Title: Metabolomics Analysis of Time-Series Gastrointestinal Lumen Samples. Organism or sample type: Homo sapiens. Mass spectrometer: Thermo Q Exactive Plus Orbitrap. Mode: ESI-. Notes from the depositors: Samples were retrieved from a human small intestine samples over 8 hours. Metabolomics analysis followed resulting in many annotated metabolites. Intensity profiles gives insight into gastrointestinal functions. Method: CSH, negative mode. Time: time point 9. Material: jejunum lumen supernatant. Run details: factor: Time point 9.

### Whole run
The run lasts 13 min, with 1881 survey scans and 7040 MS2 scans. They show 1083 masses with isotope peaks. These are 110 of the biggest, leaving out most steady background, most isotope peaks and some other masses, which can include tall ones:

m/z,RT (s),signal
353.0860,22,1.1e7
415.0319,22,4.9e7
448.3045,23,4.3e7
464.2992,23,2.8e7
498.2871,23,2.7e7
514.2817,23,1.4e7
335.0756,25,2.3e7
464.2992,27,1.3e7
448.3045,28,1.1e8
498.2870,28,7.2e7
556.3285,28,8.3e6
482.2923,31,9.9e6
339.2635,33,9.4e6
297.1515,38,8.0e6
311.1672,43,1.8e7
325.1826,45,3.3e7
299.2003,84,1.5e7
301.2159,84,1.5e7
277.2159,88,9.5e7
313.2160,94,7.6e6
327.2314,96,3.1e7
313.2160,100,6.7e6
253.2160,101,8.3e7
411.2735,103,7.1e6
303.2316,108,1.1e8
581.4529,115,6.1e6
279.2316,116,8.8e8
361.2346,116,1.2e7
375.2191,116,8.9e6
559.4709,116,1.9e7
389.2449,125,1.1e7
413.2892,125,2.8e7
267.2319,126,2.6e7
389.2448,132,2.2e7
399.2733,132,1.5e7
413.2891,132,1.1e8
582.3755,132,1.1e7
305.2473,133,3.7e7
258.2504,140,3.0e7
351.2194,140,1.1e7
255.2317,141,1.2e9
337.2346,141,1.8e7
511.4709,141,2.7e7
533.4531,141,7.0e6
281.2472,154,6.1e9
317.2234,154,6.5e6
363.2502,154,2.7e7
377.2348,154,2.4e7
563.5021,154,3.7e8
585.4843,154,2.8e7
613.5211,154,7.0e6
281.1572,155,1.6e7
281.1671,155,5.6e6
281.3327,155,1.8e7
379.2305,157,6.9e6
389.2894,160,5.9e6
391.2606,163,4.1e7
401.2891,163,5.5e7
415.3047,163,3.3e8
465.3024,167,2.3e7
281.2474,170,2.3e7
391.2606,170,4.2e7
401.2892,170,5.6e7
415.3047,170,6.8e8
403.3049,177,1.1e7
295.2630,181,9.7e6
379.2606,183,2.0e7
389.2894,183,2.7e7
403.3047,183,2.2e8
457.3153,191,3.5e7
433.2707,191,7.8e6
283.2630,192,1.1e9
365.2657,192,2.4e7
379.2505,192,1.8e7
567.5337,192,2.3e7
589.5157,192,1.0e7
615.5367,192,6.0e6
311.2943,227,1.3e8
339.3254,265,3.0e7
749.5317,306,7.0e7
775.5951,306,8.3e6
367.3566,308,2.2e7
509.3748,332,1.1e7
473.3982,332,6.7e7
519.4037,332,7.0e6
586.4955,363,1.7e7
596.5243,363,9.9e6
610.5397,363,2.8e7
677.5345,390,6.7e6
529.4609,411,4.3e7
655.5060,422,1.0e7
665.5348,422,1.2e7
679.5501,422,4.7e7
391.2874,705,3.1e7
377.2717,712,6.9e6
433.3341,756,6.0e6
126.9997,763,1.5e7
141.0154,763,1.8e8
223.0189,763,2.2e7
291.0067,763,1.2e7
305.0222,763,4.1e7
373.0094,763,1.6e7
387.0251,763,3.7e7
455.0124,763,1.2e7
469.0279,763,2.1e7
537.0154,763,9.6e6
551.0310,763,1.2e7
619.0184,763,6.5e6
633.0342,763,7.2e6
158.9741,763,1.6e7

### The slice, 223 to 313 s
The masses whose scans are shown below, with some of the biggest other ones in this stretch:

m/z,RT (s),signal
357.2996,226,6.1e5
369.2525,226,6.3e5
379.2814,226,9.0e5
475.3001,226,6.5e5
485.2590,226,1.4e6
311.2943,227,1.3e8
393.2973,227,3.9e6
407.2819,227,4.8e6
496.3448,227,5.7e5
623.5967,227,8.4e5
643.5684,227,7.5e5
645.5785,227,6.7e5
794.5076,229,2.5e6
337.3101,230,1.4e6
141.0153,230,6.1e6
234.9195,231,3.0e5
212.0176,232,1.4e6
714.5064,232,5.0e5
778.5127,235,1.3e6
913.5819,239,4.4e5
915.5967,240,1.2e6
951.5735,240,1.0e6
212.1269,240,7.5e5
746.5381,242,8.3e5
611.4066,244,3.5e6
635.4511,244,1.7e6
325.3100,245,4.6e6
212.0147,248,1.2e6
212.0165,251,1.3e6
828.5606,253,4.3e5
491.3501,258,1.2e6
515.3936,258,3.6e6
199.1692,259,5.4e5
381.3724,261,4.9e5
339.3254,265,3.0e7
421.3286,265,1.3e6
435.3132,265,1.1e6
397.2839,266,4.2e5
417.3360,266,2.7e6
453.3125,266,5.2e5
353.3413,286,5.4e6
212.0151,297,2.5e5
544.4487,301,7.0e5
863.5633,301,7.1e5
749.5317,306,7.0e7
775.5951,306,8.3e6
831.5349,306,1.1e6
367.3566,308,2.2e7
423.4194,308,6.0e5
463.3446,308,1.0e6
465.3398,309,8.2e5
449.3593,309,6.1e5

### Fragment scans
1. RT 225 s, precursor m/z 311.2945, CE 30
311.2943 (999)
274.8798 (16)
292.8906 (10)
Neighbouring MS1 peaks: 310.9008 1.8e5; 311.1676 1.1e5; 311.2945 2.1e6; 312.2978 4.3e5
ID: Ion formula probably C20H39O2-.

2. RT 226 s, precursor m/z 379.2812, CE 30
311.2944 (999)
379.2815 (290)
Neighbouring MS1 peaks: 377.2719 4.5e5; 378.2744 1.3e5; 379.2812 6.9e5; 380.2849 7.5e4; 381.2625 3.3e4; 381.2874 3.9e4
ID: Comes out with scan 1, and together they fit one molecule, C20H40O2, as [M-H]- there and [M-H+HCOONa]- here. So this ion is probably C21H40NaO4-.
Annotated peaks: 311.2944 C20H39O2- (loss of CHNaO2); 379.2815 C21H40NaO4- (precursor)

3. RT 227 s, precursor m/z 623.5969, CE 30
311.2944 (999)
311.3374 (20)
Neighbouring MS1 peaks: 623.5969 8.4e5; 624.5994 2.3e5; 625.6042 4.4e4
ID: Appears at about the same time as scan 1, and together they fit one molecule, C20H40O2, as [M-H]- there and [2M-H]- here. So this ion is probably C40H79O4-.
Annotated peaks: 311.2944 C20H39O2-

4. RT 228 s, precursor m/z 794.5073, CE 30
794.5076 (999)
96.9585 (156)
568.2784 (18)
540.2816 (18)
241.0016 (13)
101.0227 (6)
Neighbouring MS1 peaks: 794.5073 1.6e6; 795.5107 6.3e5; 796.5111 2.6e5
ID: The ion is C40H76NO12S-.

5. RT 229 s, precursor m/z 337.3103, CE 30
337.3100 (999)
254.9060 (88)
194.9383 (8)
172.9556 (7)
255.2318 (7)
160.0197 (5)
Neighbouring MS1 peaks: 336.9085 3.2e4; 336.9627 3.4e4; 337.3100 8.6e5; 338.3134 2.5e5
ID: Ion formula probably C22H41O2-.

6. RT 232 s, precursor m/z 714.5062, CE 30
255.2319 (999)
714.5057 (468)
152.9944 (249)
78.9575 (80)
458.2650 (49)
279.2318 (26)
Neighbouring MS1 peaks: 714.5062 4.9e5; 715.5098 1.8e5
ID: Ion C39H73NO8P-, likely [M-H]- of C39H74NO8P; structure open. (p = 0.99). Likely class: Glycerophospholipids.
Chance of each structure for C39H74NO8P [M-H]-: LNAPE 16:0/N-18:2, CCCCCC=CCC=CCCCCCCCC(=O)NCCOP(=O)(O)OCC(O)COC(=O)CCCCCCCCCCCCCCC (0.17); CCCC=CCC=CCCCCCCCC(=O)NCCOP(=O)(O)OCC(O)COC(=O)CCCCCCCCCCCCCCCCC (0.04); CCCCC=CCC=CCCCCCCCC(=O)NCCOP(=O)(O)OCC(O)COC(=O)CCCCCCCCCCCCCCCC (0.04); CCCCCCC=CCC=CCCCCCCCC(=O)NCCOP(=O)(O)OCC(O)COC(=O)CCCCCCCCCCCCCC (0.04); other (0.71)
Annotated peaks: 152.9944 C3H6O5P-; 255.2319 C16H31O2-; 458.2650 C23H41NO6P-; 714.5057 C39H73NO8P- (precursor)

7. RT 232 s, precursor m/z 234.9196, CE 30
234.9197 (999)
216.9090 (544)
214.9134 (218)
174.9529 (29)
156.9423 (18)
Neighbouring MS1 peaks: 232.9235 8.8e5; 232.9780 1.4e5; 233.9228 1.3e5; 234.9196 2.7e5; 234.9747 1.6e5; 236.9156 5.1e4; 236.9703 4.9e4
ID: Reads as inorganic or metal-containing ion. A better scan would help confirm this. (p = 0.78)

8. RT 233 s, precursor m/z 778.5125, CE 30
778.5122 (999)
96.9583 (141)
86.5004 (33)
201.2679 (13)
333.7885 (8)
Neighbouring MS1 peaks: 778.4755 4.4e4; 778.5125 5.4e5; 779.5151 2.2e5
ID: Ion formula probably C40H76NO11S-. A better scan would help confirm this.

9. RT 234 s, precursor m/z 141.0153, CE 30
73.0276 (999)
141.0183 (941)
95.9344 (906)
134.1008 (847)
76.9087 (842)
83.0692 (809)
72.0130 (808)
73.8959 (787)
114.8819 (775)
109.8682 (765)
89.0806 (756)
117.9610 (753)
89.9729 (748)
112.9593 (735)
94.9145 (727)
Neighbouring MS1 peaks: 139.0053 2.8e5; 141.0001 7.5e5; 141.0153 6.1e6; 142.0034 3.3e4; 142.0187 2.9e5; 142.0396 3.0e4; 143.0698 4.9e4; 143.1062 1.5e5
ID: Reads as inorganic or metal-containing ion. (p = 0.65)

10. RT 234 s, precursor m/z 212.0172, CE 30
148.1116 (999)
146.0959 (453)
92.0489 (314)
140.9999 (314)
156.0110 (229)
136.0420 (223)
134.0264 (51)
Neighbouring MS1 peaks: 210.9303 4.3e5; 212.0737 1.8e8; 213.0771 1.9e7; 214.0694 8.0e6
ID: Unknown. The spectrum may be mixed.

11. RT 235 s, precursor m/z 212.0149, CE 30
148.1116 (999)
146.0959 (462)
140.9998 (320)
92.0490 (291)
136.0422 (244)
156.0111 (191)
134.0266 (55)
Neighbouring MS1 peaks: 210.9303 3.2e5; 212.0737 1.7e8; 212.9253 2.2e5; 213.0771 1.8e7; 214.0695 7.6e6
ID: Unknown. The spectrum may be mixed.

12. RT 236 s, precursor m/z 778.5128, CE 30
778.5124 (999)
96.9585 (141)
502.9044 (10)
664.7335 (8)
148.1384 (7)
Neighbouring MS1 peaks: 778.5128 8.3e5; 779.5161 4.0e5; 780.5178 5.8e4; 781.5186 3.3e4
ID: Ion formula probably C40H76NO11S-.

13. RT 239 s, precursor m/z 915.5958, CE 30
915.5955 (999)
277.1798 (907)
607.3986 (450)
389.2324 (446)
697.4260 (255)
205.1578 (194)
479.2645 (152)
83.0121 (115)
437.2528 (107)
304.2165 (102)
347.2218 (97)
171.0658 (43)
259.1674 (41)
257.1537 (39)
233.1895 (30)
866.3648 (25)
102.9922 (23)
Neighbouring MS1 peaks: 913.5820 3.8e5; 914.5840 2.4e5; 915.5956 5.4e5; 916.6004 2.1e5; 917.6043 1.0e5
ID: Tentatively CC(C)(C)c1cc(CCC(=O)OCC(CO)(COC(=O)CCc2cc(C(C)(C)C)c(O)c(C(C)(C)C)c2)COC(=O)CCc2cc(C(C)(C)C)c(O)c(C(C)(C)C)c2)cc(C(C)(C)C)c1O (C56H84O10, [M-H]-). (p = 0.61). Likely class: Benzene and substituted derivatives.
Chance of each structure for C56H84O10 [M-H]-: CC(C)(C)c1cc(CCC(=O)OCC(CO)(COC(=O)CCc2cc(C(C)(C)C)c(O)c(C(C)(C)C)c2)COC(=O)CCc2cc(C(C)(C)C)c(O)c(C(C)(C)C)c2)cc(C(C)(C)C)c1O (0.61); other (0.39)
Annotated peaks: 171.0658 C8H11O4-; 205.1578 C14H21O-; 257.1537 C17H21O2-; 277.1798 C17H25O3-; 304.2165 C23H28-•; 347.2218 C21H31O4-; 389.2324 C23H33O5-; 437.2528 C24H37O7-; 479.2645 C26H39O8-; 607.3986 C38H55O6-; 697.4260 C41H61O9-; 915.5955 C56H83O10- (precursor)

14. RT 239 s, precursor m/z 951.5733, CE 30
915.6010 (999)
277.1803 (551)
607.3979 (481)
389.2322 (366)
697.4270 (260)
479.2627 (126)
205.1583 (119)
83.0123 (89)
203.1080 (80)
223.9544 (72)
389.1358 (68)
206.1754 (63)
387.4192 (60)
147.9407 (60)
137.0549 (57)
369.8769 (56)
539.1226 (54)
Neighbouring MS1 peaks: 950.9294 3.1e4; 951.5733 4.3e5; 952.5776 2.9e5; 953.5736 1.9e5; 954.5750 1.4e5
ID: Elutes with scan 13, and the two masses fit one molecule, C56H84O10, as [M-H]- there and [M+Cl]- here. So this ion is probably C56H84ClO10-.
Chance of each structure for C56H84O10 [M+Cl]-: CC(C)(C)c1cc(CCC(=O)OCC(CO)(COC(=O)CCc2cc(C(C)(C)C)c(O)c(C(C)(C)C)c2)COC(=O)CCc2cc(C(C)(C)C)c(O)c(C(C)(C)C)c2)cc(C(C)(C)C)c1O (0.50); other (0.50)
Annotated peaks: 205.1583 C14H21O-; 277.1803 C17H25O3-; 389.2322 C23H33O5-; 479.2627 C26H39O8-; 607.3979 C38H55O6-; 697.4270 C41H61O9-

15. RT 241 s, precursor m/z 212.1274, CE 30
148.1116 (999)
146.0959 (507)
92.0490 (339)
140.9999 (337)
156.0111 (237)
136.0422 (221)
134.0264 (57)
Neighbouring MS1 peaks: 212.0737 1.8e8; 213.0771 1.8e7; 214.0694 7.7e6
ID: Losses from the precursor: CH2O2 + H2O to 148.1116. The spectrum may be mixed.

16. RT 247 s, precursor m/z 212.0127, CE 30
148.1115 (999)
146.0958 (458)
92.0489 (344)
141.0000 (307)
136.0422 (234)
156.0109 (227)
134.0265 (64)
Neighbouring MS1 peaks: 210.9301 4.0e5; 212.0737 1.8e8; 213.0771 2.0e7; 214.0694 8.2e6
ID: Unassigned. The spectrum may be mixed.

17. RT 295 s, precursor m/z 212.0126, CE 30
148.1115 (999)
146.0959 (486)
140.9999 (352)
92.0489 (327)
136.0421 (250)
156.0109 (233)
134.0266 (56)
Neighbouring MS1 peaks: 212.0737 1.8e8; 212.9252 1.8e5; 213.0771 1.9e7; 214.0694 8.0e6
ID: Not annotated. The spectrum may be mixed.

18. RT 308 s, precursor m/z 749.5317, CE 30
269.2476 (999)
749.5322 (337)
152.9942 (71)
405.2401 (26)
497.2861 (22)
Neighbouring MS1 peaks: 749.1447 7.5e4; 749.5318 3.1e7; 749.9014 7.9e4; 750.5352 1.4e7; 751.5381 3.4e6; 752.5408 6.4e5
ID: The fragments point to phosphatidylglycerol (or its isomer BMP): PG 17:0_17:0, C40H79O10P, [M-H]-. Branching and the place of the chain on the backbone are not determined.
Annotated peaks: 152.9942 C3H6O5P-; 269.2476 C17H33O2-; 749.5322 C40H78O10P- (precursor)

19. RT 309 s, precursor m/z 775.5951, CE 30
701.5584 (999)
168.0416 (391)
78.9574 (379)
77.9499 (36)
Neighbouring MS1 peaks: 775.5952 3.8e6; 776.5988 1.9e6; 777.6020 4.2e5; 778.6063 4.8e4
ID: Ion C42H84N2O8P-, likely [M+CH3COO]- of C40H81N2O6P; structure open. (p = 1.00). Likely class: Sphingolipids.
Annotated peaks: 168.0416 C4H11NO4P-; 701.5584 C39H78N2O6P- (loss of C3H6O2)

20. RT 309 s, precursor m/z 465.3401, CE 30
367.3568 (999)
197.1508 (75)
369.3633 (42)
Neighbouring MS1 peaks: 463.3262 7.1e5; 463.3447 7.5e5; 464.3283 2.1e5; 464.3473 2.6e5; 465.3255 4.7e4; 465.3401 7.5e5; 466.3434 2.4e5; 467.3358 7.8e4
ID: Formula candidates: C28H49O3S-, score 0.57. Top candidate: [M-H]- of C28H50O3S.

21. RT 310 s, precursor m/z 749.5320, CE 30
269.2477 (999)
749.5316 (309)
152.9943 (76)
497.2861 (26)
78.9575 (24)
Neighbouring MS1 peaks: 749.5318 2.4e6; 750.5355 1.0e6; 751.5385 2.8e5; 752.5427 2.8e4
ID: PG 17:0_17:0, C40H79O10P, [M-H]-; phosphatidylglycerol (or its isomer BMP) by its class-specific fragments. The spectrum gives chain length, not branching or attachment site.
Annotated peaks: 152.9943 C3H6O5P-; 269.2477 C17H33O2-; 749.5316 C40H78O10P- (precursor)

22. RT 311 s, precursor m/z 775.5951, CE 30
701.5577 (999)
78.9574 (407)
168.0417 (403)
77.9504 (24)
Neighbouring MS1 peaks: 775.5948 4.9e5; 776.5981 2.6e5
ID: Ion C42H84N2O8P-, likely [M+CH3COO]- of C40H81N2O6P; structure open. (p = 1.00). Likely class: Sphingolipids.
Annotated peaks: 168.0417 C4H11NO4P-; 701.5577 C39H78N2O6P- (loss of C3H6O2)

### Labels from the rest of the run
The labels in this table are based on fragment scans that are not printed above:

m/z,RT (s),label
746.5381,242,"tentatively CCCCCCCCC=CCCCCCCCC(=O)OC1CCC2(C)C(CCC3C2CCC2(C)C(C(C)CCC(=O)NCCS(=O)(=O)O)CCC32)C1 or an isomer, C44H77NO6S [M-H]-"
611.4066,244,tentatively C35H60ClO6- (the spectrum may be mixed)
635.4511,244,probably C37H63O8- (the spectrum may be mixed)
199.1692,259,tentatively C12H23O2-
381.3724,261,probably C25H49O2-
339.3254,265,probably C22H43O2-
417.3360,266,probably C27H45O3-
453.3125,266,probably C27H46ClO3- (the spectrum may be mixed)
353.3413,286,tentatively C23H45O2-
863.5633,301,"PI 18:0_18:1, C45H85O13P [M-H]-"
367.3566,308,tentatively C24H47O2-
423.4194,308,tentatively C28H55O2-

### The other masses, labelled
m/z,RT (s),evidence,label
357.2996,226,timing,probably [M-H]- of the molecule that gives 379.2814 (C21H42O4)
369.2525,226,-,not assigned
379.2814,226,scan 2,probably C21H42O4 [M+Na-2H]-
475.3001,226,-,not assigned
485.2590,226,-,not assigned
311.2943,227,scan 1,"tentatively C20H39O2-, which with 393.2973, 623.5967 and 645.5785 fits [M-H]- of C20H40O2"
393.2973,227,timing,probably [M-H+CH3COONa]- of the molecule that gives 311.2943 (tentatively C20H40O2)
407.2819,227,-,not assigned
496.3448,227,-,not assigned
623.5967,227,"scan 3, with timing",probably [2M-H]- of the molecule that gives 311.2943 (tentatively C20H40O2)
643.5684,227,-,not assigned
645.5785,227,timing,probably [2M+Na-2H]- of the molecule that gives 311.2943 (tentatively C20H40O2)
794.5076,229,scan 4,probably C40H76NO12S-
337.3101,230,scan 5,tentatively C22H41O2-
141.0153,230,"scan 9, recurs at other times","probably an inorganic or metal-containing ion (perhaps background, or a peak's tail)"
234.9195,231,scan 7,probably an inorganic or metal-containing ion
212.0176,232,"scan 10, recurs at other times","not assigned (perhaps background, or a peak's tail)"
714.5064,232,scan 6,probably C39H74NO8P [M-H]-
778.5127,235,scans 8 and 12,tentatively C40H76NO11S-
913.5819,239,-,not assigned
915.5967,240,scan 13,"tentatively CC(C)(C)c1cc(CCC(=O)OCC(CO)(COC(=O)CCc2cc(C(C)(C)C)c(O)c(C(C)(C)C)c2)COC(=O)CCc2cc(C(C)(C)C)c(O)c(C(C)(C)C)c2)cc(C(C)(C)C)c1O, C56H84O10 [M-H]-, usually a lab contaminant"
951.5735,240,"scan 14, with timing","probably [M+Cl]- of the molecule that gives 915.5967 (C56H84O10), usually a lab contaminant"
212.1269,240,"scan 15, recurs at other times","not assigned (perhaps background, or a peak's tail)"
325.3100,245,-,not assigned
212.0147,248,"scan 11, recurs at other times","not assigned (perhaps background, or a peak's tail)"
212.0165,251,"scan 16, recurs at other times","not assigned (perhaps background, or a peak's tail)"
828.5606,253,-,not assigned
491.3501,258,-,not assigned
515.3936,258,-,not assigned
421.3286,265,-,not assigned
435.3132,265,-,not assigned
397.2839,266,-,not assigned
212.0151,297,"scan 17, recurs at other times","not assigned (perhaps background, or a peak's tail)"
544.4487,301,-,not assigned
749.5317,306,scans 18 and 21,"PG 17:0_17:0 or its isomer BMP, C40H79O10P [M-H]-"
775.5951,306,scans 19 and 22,probably C40H81N2O6P [M+CH3COO]-
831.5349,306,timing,probably [M-H+CH3COONa]- of the molecule that gives 749.5317 (PG 17:0_17:0 or its isomer BMP)
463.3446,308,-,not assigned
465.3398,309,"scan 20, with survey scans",probably an isotope peak of 463.3446
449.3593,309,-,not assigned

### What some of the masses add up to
- At 226 s, 2 masses probably come from one molecule, C21H42O4: 379.2814 [M+Na-2H]- and 357.2996 [M-H]-.
- At 227 s, 4 masses probably come from one molecule, C20H40O2: 311.2943 [M-H]-, 393.2973 [M-H+CH3COONa]-, 623.5967 [2M-H]- and 645.5785 [2M+Na-2H]-.
- At 240 s, 2 masses probably come from one molecule, tentatively CC(C)(C)c1cc(CCC(=O)OCC(CO)(COC(=O)CCc2cc(C(C)(C)C)c(O)c(C(C)(C)C)c2)COC(=O)CCc2cc(C(C)(C)C)c(O)c(C(C)(C)C)c2)cc(C(C)(C)C)c1O (C56H84O10), usually a lab contaminant: 915.5967 [M-H]- and 951.5735 [M+Cl]-.
- At 306 s, 2 masses probably come from one molecule, PG 17:0_17:0 or its isomer BMP (C40H79O10P): 749.5317 [M-H]- and 831.5349 [M-H+CH3COONa]-.